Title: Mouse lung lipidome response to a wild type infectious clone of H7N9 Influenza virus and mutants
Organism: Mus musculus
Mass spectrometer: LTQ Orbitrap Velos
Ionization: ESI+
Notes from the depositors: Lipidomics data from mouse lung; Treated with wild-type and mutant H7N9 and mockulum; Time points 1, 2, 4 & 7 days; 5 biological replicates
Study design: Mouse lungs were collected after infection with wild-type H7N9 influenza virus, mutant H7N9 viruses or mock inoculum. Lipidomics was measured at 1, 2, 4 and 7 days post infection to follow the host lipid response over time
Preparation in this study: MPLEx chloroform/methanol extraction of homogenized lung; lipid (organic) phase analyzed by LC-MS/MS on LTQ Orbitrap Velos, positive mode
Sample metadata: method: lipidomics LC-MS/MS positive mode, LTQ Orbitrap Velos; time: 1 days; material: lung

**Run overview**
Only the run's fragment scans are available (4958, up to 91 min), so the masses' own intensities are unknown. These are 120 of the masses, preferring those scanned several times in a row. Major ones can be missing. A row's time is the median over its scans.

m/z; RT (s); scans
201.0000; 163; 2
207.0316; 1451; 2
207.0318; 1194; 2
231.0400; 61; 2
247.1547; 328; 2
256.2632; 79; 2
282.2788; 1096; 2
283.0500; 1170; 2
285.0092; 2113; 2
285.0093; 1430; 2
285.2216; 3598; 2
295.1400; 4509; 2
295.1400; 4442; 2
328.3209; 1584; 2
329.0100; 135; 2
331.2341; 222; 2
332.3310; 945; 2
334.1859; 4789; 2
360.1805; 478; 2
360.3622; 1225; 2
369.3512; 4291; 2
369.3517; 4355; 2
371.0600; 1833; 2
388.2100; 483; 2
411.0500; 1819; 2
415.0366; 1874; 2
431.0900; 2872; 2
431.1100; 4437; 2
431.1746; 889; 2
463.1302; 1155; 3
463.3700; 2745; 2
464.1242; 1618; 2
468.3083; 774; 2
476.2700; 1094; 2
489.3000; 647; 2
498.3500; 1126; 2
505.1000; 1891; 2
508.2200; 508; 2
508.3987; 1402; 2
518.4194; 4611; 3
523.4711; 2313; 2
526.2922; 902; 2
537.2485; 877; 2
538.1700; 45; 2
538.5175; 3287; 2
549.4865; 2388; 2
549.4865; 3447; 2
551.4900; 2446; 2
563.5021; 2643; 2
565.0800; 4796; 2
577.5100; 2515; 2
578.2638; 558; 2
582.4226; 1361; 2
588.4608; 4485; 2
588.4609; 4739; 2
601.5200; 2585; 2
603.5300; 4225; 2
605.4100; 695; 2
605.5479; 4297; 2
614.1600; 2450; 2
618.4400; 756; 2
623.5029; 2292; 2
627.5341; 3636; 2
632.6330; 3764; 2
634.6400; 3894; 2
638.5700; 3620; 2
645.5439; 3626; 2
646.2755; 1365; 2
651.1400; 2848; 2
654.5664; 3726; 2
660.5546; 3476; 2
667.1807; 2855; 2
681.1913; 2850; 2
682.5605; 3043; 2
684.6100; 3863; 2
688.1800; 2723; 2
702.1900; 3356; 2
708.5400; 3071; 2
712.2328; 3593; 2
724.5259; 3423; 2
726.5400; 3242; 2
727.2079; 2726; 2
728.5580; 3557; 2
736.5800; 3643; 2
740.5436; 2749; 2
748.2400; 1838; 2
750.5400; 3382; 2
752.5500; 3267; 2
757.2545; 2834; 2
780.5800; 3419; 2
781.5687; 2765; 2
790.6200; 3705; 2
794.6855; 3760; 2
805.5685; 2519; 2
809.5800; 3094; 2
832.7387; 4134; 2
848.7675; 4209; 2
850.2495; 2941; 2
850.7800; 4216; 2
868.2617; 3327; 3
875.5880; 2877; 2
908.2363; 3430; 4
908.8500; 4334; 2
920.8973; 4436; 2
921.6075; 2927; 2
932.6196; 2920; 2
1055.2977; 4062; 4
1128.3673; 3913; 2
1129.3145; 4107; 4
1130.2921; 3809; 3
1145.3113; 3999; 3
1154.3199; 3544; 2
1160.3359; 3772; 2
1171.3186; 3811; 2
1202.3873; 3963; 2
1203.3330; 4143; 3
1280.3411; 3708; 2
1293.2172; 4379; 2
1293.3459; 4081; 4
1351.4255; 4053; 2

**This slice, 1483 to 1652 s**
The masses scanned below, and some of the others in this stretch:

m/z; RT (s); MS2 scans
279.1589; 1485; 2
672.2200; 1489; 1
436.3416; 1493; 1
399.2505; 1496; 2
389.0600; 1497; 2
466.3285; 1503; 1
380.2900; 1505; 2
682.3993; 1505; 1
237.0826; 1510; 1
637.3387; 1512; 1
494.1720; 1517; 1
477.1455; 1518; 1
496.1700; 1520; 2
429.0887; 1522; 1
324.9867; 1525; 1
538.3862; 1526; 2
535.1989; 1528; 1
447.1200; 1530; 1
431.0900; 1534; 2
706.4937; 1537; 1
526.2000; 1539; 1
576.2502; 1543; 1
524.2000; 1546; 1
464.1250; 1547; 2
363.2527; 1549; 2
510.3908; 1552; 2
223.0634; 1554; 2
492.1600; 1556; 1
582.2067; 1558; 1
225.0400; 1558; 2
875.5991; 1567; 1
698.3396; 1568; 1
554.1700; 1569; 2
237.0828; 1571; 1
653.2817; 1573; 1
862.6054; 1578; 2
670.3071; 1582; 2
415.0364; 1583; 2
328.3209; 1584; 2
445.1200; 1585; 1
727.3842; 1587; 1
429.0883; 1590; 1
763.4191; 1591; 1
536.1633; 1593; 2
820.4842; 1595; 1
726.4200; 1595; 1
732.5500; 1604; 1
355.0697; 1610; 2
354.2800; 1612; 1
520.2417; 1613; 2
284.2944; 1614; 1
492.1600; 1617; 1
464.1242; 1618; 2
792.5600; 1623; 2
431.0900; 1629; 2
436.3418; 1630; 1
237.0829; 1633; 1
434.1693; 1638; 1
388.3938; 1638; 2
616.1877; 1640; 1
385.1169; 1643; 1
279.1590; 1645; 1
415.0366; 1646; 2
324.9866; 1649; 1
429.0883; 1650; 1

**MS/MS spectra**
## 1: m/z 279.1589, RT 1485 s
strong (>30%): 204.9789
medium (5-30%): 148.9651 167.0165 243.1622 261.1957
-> The ion is C16H23O4+. A better scan would help confirm this. Much of the strong signal is not assigned to this ion.

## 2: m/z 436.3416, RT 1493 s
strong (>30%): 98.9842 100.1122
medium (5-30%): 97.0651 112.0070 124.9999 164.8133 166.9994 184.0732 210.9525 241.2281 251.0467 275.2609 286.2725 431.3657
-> By mass alone: 100.1122 C6H14N+, 97.0651 C6H9O+.

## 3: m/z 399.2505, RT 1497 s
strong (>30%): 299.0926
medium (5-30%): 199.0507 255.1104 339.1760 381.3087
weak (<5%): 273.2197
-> The ion is C18H40O7P+. A better scan would help confirm this. Much of the strong signal is not assigned to this ion.

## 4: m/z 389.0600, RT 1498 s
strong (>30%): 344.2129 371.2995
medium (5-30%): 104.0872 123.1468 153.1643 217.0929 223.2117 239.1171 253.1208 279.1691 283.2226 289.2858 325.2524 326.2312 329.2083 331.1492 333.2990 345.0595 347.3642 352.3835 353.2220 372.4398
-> By mass alone: 153.1643 C11H21+.

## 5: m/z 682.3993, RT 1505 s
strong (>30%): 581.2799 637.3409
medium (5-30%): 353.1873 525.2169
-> Neutral losses: C2H7N to 637.3409.

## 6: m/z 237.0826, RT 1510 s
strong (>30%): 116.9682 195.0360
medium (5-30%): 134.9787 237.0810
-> Reads as inorganic or metal-containing ion. Estimated probability 0.93.

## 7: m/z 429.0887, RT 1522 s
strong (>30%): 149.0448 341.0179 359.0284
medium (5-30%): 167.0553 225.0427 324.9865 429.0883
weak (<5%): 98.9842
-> Reads as siloxane background ion. Estimated probability 0.95.

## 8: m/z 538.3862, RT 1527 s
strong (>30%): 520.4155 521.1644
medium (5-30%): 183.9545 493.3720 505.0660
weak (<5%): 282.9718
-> The ion is C27H57NO7P+. A better scan would help confirm this. Much of the strong signal is not assigned to this ion.

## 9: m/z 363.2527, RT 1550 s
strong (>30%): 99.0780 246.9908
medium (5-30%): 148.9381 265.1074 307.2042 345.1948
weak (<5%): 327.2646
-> The ion is C22H35O4+. A better scan would help confirm this. Much of the strong signal is not assigned to this ion.

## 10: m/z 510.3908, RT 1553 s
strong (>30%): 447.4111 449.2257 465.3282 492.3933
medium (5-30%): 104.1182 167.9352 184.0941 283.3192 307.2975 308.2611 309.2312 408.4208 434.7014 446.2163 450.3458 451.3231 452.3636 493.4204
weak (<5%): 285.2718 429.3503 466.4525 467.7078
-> The ion is C26H57NO6P+. A better scan would help confirm this. Much of the strong signal is not assigned to this ion.

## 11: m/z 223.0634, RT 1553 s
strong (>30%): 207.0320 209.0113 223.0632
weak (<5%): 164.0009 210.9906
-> Reads as siloxane background ion. Estimated probability 0.95.

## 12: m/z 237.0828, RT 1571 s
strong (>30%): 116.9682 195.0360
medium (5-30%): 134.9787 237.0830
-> Reads as inorganic or metal-containing ion. Estimated probability 0.93.

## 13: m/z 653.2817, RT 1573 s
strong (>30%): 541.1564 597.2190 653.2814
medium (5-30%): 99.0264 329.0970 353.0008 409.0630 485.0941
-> Neutral losses: C4H8 to 597.2190. Formula candidates: C36H42N2NaO8+ 0.18.

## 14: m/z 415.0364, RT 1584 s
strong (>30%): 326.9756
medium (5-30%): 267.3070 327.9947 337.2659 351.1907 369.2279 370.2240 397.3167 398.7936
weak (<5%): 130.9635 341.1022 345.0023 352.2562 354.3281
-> Reads as inorganic or metal-containing ion. A better scan would help confirm this. Estimated probability 0.78.

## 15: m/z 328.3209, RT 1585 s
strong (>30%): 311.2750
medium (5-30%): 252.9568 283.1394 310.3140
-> Tentative composition C20H42NO2+. Much of the strong signal is not assigned to this ion.

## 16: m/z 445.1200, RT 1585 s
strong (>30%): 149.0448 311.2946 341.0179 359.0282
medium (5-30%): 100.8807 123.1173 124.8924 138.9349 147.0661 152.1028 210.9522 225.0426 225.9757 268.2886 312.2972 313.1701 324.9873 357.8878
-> Reads as siloxane background ion. Estimated probability 0.95.

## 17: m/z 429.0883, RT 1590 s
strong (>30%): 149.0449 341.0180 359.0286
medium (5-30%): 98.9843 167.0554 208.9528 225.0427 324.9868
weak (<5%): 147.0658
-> Reads as siloxane background ion. Estimated probability 0.95.

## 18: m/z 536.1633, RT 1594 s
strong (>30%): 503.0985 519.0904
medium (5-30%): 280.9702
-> Reads as siloxane background ion. A better scan would help confirm this. Estimated probability 0.93.

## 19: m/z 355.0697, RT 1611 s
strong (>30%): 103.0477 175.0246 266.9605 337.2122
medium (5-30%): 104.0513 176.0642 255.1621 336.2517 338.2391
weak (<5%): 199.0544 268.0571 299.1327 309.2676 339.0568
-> Reads as siloxane background ion. A better scan would help confirm this. Estimated probability 0.93.

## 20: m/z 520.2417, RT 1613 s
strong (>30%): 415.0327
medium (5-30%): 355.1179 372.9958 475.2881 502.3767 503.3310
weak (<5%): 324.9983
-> Reads as siloxane background ion. A better scan would help confirm this. Estimated probability 0.93.

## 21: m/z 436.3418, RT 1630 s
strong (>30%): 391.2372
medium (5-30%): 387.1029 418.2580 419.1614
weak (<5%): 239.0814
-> Tentative composition C26H46NO4+. A better scan would help confirm this. Much of the strong signal is not assigned to this ion.

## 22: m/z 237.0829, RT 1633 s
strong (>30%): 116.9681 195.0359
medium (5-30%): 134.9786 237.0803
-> Reads as inorganic or metal-containing ion. Estimated probability 0.93.

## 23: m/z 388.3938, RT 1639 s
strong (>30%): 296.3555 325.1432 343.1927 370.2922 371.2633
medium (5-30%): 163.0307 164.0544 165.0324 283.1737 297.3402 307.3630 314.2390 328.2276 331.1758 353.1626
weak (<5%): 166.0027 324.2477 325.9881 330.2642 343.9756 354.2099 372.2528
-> The ion is C27H50N+. A better scan would help confirm this.

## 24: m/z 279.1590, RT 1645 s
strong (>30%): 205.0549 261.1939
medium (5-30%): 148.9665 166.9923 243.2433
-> The ion is C16H23O4+. A better scan would help confirm this. Much of the strong signal is not assigned to this ion.

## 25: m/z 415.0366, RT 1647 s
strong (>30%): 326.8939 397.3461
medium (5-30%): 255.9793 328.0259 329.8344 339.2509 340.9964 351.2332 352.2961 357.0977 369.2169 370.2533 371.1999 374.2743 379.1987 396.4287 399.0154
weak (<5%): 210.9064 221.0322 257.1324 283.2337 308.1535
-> Reads as inorganic or metal-containing ion. A better scan would help confirm this. Estimated probability 0.78.

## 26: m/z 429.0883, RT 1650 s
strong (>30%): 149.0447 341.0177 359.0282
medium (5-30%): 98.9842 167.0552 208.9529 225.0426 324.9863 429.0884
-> Reads as siloxane background ion. Estimated probability 0.95.

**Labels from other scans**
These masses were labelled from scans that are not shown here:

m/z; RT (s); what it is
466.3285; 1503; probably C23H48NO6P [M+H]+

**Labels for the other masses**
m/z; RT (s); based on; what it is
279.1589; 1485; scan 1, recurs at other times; probably C16H23O4+ (the spectrum may be mixed) (perhaps background, or a peak's tail)
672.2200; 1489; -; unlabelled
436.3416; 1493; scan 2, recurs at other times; unlabelled (perhaps background, or a peak's tail)
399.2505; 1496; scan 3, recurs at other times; probably C18H40O7P+ (the spectrum may be mixed) (perhaps background, or a peak's tail)
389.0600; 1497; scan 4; unlabelled
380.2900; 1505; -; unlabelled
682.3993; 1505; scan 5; unlabelled
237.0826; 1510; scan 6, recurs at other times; probably an inorganic or metal-containing ion (perhaps background, or a peak's tail)
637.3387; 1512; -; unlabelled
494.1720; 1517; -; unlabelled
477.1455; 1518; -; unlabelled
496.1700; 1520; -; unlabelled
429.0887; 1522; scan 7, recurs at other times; probably a siloxane background ion (perhaps background, or a peak's tail)
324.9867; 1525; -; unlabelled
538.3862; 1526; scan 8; probably C27H57NO7P+ (the spectrum may be mixed)
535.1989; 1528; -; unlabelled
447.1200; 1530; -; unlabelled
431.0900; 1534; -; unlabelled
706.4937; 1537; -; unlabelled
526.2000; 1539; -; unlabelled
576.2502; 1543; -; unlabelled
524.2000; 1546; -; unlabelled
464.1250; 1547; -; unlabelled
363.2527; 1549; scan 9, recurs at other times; probably C22H35O4+ (the spectrum may be mixed) (perhaps background, or a peak's tail)
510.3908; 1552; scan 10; probably C26H57NO6P+ (the spectrum may be mixed)
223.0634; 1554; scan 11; probably a siloxane background ion
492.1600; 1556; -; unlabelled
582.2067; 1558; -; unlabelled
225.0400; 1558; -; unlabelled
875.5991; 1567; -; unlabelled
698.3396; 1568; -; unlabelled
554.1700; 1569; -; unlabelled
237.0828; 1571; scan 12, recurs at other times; probably an inorganic or metal-containing ion (perhaps background, or a peak's tail)
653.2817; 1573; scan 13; unlabelled
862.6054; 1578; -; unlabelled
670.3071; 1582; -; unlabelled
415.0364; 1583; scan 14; probably an inorganic or metal-containing ion
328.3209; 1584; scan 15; tentatively C20H42NO2+ (the spectrum may be mixed)
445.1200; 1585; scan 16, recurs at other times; probably a siloxane background ion (perhaps background, or a peak's tail)
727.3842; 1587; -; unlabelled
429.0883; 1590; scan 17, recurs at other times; probably a siloxane background ion (perhaps background, or a peak's tail)
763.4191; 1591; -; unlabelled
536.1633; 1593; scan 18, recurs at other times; probably a siloxane background ion (perhaps background, or a peak's tail)
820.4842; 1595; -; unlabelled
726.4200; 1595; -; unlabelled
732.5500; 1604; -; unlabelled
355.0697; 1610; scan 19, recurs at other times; probably a siloxane background ion (perhaps background, or a peak's tail)
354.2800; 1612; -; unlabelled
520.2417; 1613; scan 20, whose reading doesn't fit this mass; unlabelled
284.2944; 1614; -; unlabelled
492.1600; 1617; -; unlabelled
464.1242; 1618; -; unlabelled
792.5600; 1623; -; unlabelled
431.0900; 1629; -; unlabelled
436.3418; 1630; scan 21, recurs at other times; tentatively C26H46NO4+ (the spectrum may be mixed) (perhaps background, or a peak's tail)
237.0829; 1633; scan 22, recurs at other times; probably an inorganic or metal-containing ion (perhaps background, or a peak's tail)
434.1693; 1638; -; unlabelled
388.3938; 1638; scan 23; probably C27H50N+
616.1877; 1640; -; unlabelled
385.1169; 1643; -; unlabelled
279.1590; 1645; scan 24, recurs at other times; probably C16H23O4+ (the spectrum may be mixed) (perhaps background, or a peak's tail)
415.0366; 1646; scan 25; probably an inorganic or metal-containing ion
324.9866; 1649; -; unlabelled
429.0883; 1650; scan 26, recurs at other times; probably a siloxane background ion (perhaps background, or a peak's tail)